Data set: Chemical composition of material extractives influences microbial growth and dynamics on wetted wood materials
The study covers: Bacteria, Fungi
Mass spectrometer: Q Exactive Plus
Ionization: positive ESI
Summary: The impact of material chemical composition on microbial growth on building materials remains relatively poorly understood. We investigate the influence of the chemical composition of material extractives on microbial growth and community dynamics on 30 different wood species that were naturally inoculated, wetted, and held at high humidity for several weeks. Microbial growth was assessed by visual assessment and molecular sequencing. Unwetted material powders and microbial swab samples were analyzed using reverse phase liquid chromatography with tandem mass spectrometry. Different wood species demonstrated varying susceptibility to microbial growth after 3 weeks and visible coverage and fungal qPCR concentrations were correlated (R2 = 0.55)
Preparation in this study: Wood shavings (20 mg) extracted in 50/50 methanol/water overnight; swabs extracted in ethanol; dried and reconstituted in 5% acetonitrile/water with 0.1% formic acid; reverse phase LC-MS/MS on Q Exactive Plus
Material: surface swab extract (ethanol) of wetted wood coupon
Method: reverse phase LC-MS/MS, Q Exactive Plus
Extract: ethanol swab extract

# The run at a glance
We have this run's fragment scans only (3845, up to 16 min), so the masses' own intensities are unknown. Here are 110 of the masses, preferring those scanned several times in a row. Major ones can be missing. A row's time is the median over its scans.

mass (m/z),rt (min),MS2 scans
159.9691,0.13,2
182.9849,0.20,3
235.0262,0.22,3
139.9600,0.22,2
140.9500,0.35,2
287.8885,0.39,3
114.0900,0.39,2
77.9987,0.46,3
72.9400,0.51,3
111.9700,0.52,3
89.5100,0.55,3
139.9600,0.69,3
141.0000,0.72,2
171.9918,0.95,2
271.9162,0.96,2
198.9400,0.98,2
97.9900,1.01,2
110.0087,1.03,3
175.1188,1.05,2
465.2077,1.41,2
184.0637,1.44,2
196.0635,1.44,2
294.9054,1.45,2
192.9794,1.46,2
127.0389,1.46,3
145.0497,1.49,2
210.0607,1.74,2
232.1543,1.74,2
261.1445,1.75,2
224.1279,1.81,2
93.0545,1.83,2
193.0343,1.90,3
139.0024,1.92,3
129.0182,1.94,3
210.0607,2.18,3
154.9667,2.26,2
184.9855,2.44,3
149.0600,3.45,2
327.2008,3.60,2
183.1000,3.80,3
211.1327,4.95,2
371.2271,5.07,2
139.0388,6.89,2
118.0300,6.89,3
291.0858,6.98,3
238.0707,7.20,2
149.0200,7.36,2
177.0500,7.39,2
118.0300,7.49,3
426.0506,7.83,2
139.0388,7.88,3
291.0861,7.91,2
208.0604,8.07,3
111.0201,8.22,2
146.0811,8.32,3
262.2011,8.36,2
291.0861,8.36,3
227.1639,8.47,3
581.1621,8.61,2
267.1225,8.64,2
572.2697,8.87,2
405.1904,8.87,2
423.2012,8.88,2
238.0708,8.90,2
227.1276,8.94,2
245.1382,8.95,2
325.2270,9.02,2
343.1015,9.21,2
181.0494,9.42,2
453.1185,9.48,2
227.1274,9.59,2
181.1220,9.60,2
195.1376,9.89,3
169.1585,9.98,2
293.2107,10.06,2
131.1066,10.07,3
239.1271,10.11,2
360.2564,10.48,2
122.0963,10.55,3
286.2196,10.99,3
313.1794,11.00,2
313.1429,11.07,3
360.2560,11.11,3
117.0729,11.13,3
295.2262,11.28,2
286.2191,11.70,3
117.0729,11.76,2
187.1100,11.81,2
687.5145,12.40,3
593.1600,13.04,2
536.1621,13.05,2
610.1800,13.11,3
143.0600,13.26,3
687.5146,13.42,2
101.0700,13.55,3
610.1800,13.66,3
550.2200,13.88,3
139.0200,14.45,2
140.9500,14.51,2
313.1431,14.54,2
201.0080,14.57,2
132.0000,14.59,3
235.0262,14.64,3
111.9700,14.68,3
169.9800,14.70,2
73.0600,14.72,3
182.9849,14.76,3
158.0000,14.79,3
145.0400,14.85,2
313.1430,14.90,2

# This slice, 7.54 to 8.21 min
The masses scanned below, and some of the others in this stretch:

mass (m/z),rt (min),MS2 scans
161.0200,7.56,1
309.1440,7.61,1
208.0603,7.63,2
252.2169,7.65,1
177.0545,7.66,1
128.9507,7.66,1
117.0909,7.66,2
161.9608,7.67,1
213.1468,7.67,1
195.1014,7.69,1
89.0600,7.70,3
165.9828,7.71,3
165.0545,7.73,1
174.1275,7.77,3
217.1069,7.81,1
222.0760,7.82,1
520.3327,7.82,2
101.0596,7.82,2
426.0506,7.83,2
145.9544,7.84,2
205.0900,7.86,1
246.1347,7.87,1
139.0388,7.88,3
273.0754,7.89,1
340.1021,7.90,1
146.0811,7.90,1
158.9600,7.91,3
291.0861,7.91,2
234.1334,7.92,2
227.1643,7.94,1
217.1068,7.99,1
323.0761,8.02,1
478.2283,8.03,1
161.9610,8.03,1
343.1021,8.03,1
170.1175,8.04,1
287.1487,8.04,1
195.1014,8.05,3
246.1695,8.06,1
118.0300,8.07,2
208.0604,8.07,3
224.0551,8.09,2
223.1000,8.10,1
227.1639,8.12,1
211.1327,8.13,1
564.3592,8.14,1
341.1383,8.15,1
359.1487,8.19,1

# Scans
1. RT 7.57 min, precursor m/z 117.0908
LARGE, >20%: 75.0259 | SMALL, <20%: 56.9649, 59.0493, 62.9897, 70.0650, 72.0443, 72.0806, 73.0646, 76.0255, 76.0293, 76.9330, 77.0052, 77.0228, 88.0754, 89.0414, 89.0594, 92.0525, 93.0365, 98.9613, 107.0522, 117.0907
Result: Ion formula C6H13O2+; adduct and structure open. A better scan would help confirm this. Much of the strong signal is not assigned to this ion.

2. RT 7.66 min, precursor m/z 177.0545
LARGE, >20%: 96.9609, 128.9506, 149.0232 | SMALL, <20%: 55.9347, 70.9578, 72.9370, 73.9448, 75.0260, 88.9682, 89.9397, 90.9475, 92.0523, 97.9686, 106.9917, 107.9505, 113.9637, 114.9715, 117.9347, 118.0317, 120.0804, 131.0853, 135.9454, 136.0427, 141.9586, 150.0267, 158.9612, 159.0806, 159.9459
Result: [M+H-H2O]+ of C10H10O4; best candidate, uncertain: Monoethyl phthalate, CCOC(=O)c1ccccc1C(=O)O.
Chance of each structure for C10H10O4 [M+H-H2O]+:
Monoethyl phthalate, CCOC(=O)c1ccccc1C(=O)O: 52%
other: 48%
Annotated peaks:
149.0232 = C8H5O3+

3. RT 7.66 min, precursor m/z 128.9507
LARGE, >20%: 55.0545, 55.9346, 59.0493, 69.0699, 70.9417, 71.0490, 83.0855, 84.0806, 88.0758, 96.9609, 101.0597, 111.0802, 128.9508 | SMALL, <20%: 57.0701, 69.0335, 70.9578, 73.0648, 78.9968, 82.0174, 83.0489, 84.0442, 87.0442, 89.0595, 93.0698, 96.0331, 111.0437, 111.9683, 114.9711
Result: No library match. No formula scored well.

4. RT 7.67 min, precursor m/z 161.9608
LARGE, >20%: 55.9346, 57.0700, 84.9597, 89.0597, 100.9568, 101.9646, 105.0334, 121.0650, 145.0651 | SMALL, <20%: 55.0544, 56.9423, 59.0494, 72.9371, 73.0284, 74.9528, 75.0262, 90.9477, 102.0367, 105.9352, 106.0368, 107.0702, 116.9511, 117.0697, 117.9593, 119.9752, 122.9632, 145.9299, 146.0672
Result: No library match. No formula scored well.

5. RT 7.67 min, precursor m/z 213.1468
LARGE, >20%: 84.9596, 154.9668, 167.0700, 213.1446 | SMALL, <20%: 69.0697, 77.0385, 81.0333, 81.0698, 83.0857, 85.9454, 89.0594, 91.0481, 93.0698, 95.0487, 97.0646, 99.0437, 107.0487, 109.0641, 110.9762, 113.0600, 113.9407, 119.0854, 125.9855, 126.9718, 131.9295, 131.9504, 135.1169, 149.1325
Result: Ion formula C10H22NaO3+; adduct and structure open. Another ion of the same compound would help confirm this. Much of the strong signal is not assigned to this ion.

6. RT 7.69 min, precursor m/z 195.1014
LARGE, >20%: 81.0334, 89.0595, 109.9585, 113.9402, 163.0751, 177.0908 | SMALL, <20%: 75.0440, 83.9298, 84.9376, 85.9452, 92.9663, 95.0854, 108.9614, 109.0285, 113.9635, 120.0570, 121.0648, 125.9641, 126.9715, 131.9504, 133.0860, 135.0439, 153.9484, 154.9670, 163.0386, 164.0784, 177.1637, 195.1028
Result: Ion C11H15O3+, likely [M+H]+ of C11H14O3; structure open.
Annotated peaks:
75.0440 = C3H7O2+
81.0334 = C5H5O+
95.0854 = C7H11+
109.0285 = C6H5O2+
121.0648 = C8H9O+
135.0439 = C8H7O2+
163.0751 = C10H11O2+
177.0908 = C11H13O2+
195.1028 = precursor

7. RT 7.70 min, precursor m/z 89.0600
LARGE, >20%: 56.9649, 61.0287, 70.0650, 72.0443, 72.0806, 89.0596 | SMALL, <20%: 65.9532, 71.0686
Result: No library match. No formula scored well. Neutral losses: C2H4 to 61.0287. Low-mass fragments fit 61.0287 C2H5O2+.

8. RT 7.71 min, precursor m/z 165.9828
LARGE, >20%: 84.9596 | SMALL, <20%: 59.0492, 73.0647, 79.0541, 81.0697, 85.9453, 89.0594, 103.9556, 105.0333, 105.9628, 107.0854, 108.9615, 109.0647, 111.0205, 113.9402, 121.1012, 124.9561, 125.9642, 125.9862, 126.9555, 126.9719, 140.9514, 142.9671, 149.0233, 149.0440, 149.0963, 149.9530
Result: Likely inorganic or metal-containing ion.

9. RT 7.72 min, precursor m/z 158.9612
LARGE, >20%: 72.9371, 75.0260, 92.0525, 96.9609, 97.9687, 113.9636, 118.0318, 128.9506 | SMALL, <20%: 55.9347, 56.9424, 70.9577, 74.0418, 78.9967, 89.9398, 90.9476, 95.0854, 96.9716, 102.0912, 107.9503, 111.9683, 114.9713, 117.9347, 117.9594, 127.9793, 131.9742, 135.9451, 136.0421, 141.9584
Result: Likely inorganic or metal-containing ion.

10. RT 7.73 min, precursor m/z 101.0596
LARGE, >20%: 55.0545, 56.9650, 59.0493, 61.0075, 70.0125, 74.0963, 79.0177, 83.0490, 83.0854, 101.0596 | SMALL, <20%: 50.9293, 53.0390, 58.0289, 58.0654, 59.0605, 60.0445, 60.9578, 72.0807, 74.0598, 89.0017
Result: Ion C5H9O2+, likely [M+H]+ of C5H8O2; structure open.

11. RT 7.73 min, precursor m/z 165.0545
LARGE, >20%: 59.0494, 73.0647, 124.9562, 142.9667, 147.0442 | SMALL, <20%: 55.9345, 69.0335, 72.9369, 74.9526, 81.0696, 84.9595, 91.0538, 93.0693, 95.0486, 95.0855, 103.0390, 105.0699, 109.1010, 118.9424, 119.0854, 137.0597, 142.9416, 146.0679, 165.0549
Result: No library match. No formula scored well. Neutral losses: H2O to 147.0442. Low-mass fragments fit 59.0494 C3H7O+.

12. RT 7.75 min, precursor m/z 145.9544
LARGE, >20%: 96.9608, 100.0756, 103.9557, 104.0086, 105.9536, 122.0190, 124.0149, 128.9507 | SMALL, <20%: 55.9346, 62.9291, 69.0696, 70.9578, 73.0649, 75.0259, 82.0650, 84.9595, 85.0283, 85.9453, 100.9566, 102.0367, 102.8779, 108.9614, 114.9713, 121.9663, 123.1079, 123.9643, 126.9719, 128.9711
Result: Likely inorganic or metal-containing ion.

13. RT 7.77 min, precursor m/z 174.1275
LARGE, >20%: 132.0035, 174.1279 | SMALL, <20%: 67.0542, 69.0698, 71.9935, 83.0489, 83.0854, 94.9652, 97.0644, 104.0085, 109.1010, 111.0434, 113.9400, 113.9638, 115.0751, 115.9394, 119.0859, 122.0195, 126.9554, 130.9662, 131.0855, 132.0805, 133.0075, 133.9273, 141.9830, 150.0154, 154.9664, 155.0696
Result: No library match. No formula scored well. Neutral losses: C3H6 to 132.0805. Low-mass fragments fit 69.0698 C5H9+.

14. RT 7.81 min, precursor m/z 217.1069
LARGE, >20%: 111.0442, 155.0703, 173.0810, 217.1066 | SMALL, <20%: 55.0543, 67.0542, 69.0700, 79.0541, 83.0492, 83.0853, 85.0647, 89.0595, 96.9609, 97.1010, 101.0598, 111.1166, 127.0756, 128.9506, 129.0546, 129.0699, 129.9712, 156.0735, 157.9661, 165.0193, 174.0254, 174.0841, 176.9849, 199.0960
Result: Ion formula C10H17O5+; adduct and structure open.
Annotated peaks:
55.0543 = C4H7+
69.0700 = C5H9+
83.0492 = C5H7O+
89.0595 = C4H9O2+
97.1010 = C7H13+
101.0598 = C5H9O2+
111.0442 = C6H7O2+
111.1166 = C8H15+
155.0703 = C8H11O3+
173.0810 = C8H13O4+
199.0960 = C10H15O4+
217.1066 = precursor

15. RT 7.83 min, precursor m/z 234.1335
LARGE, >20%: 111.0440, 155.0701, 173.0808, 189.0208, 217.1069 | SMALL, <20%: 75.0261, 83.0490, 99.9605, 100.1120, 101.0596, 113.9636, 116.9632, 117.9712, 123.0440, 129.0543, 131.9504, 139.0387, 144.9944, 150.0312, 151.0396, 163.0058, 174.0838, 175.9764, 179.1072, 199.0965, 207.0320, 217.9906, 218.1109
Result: Ion formula C10H20NO5+; adduct and structure open.
Annotated peaks:
101.0596 = C5H9O2+
111.0440 = C6H7O2+
123.0440 = C7H7O2+
155.0701 = C8H11O3+
173.0808 = C8H13O4+
199.0965 = C10H15O4+
217.1069 = C10H17O5+

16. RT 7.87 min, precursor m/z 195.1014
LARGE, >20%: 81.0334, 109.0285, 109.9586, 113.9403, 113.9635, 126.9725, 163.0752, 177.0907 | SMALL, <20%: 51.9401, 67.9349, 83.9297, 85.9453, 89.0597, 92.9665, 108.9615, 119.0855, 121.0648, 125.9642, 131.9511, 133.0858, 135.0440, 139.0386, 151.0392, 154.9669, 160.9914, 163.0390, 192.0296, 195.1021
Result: Ion C11H15O3+, likely [M+H]+ of C11H14O3; structure open.
Annotated peaks:
81.0334 = C5H5O+
109.0285 = C6H5O2+
119.0855 = C9H11+
121.0648 = C8H9O+
135.0440 = C8H7O2+
139.0386 = C7H7O3+
151.0392 = C8H7O3+
163.0752 = C10H11O2+
177.0907 = C11H13O2+
195.1021 = precursor

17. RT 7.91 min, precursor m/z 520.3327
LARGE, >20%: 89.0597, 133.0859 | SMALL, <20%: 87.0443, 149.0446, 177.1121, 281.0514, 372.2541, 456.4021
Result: [M+NH4]+ of C22H46O12: undecaethylene glycol, OCCOCCOCCOCCOCCOCCOCCOCCOCCOCCOCCO.
Chance of each structure for C22H46O12 [M+NH4]+:
undecaethylene glycol, OCCOCCOCCOCCOCCOCCOCCOCCOCCOCCOCCO: 95%
other: 5%
Annotated peaks:
87.0443 = C4H7O2+
89.0597 = C4H9O2+ (piece *CCOCCO)
133.0859 = C6H13O3+ (piece *CCOCCOCCO)

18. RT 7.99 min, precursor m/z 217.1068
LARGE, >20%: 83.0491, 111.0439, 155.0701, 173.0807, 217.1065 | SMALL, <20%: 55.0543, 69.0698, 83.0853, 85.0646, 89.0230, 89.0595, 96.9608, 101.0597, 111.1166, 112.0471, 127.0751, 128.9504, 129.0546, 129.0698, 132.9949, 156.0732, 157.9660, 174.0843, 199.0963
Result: Ion formula C10H17O5+; adduct and structure open.
Annotated peaks:
69.0698 = C5H9+
83.0491 = C5H7O+
101.0597 = C5H9O2+
111.0439 = C6H7O2+
111.1166 = C8H15+
155.0701 = C8H11O3+
173.0807 = C8H13O4+
199.0963 = C10H15O4+
217.1065 = precursor

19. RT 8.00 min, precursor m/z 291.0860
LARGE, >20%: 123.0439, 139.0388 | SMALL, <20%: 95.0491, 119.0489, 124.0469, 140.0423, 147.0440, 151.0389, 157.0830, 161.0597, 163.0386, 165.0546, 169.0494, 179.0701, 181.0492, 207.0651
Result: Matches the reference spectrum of epicatechin. Formula C15H14O6, ion [M+H]+, structure c1c(C2Oc3cc(O)cc(O)c3CC2O)ccc(O)c1O. Alternative with the same formula: 3`,4,4`,5,7-Pentahydroxyflavan (Oc1cc(O)c2c(c1)OC(c1ccc(O)c(O)c1)CC2O).
Annotated peaks:
95.0491 = C6H7O+
119.0489 = C8H7O+
123.0439 = C7H7O2+
139.0388 = C7H7O3+
147.0440 = C9H7O2+
151.0389 = C8H7O3+
161.0597 = C10H9O2+
163.0386 = C9H7O3+
165.0546 = C9H9O3+
169.0494 = C8H9O4+
179.0701 = C10H11O3+
181.0492 = C9H9O4+
207.0651 = C11H11O4+

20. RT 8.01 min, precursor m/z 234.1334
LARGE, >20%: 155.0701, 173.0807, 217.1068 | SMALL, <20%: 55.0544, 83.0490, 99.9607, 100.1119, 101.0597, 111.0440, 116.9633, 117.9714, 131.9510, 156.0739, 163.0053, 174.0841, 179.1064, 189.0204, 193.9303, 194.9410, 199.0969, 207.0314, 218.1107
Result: Ion formula C10H20NO5+; adduct and structure open.
Annotated peaks:
83.0490 = C5H7O+
111.0440 = C6H7O2+
155.0701 = C8H11O3+
173.0807 = C8H13O4+
199.0969 = C10H15O4+
217.1068 = C10H17O5+

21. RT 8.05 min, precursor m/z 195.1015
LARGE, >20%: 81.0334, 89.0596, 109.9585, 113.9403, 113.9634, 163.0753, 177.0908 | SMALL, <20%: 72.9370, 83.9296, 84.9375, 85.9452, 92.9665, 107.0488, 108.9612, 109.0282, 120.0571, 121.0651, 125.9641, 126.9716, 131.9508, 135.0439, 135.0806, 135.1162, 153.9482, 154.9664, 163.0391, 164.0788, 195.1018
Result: Ion C11H15O3+, likely [M+H]+ of C11H14O3; structure open.
Annotated peaks:
81.0334 = C5H5O+
107.0488 = C7H7O+
109.0282 = C6H5O2+
121.0651 = C8H9O+
135.0439 = C8H7O2+
135.0806 = C9H11O+
163.0753 = C10H11O2+
177.0908 = C11H13O2+
195.1018 = precursor

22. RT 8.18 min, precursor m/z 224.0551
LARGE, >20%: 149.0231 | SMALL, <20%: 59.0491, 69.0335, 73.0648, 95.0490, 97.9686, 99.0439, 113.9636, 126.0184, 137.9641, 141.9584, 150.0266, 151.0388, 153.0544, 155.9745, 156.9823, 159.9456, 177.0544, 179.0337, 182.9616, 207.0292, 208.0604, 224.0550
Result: Ion formula C10H10NO5+; adduct and structure open.
Annotated peaks:
69.0335 = C4H5O+
126.0184 = C5H4NO3+
149.0231 = C8H5O3+
153.0544 = C8H9O3+
224.0550 = precursor

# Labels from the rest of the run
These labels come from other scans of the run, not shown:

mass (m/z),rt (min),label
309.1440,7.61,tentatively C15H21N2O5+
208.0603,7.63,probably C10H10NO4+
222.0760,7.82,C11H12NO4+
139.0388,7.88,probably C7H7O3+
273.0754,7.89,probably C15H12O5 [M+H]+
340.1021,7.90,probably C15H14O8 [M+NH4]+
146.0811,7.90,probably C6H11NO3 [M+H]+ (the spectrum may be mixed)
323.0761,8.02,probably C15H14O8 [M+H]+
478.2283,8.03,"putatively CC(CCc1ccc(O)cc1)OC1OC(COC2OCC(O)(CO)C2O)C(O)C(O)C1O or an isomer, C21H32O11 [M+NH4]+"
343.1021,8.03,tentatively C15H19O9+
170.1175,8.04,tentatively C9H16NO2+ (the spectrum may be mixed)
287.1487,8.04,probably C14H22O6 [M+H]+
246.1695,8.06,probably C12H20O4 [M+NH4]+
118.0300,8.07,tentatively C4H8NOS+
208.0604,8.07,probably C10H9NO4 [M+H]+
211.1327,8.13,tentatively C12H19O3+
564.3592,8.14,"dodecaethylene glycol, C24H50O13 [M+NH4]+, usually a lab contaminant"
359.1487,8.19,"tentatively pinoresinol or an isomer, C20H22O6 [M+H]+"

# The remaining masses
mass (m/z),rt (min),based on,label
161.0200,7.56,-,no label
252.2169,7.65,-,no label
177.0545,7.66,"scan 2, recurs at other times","tentatively Monoethyl phthalate, C10H10O4 [M+H-H2O]+, usually a lab contaminant (perhaps background, or a peak's tail)"
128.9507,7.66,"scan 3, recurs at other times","no label (perhaps background, or a peak's tail)"
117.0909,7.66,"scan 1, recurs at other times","probably C6H13O2+ (the spectrum may be mixed) (perhaps background, or a peak's tail)"
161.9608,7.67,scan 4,no label
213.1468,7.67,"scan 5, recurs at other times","probably C10H22NaO3+ (the spectrum may be mixed) (perhaps background, or a peak's tail)"
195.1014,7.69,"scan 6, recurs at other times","probably C11H14O3 [M+H]+ (perhaps background, or a peak's tail)"
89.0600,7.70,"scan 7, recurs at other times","no label (perhaps background, or a peak's tail)"
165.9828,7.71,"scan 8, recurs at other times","probably an inorganic or metal-containing ion (perhaps background, or a peak's tail)"
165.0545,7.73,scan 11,no label
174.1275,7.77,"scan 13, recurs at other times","no label (perhaps background, or a peak's tail)"
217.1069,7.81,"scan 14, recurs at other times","C10H17O5+ (perhaps background, or a peak's tail)"
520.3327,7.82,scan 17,"undecaethylene glycol, C22H46O12 [M+NH4]+, usually a lab contaminant"
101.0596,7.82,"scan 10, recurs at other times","probably C5H8O2 [M+H]+ (perhaps background, or a peak's tail)"
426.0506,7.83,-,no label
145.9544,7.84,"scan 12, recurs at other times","probably an inorganic or metal-containing ion (perhaps background, or a peak's tail)"
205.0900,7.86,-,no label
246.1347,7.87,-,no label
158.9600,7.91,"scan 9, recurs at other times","probably an inorganic or metal-containing ion (perhaps background, or a peak's tail)"
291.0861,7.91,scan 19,"putatively epicatechin or an isomer, C15H14O6 [M+H]+"
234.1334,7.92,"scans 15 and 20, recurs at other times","C10H20NO5+ (perhaps background, or a peak's tail)"
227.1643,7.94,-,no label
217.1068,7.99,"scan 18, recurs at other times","C10H17O5+ (perhaps background, or a peak's tail)"
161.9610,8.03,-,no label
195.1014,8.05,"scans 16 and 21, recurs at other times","probably C11H14O3 [M+H]+ (perhaps background, or a peak's tail)"
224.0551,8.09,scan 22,C10H10NO5+
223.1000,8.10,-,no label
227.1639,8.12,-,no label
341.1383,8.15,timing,probably [M+H-H2O]+ of the molecule that gives 359.1487 (tentatively pinoresinol or an isomer)

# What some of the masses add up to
- At 8.19 min, 2 masses probably come from one molecule, tentatively pinoresinol or an isomer (C20H22O6): 359.1487 [M+H]+ and 341.1383 [M+H-H2O]+.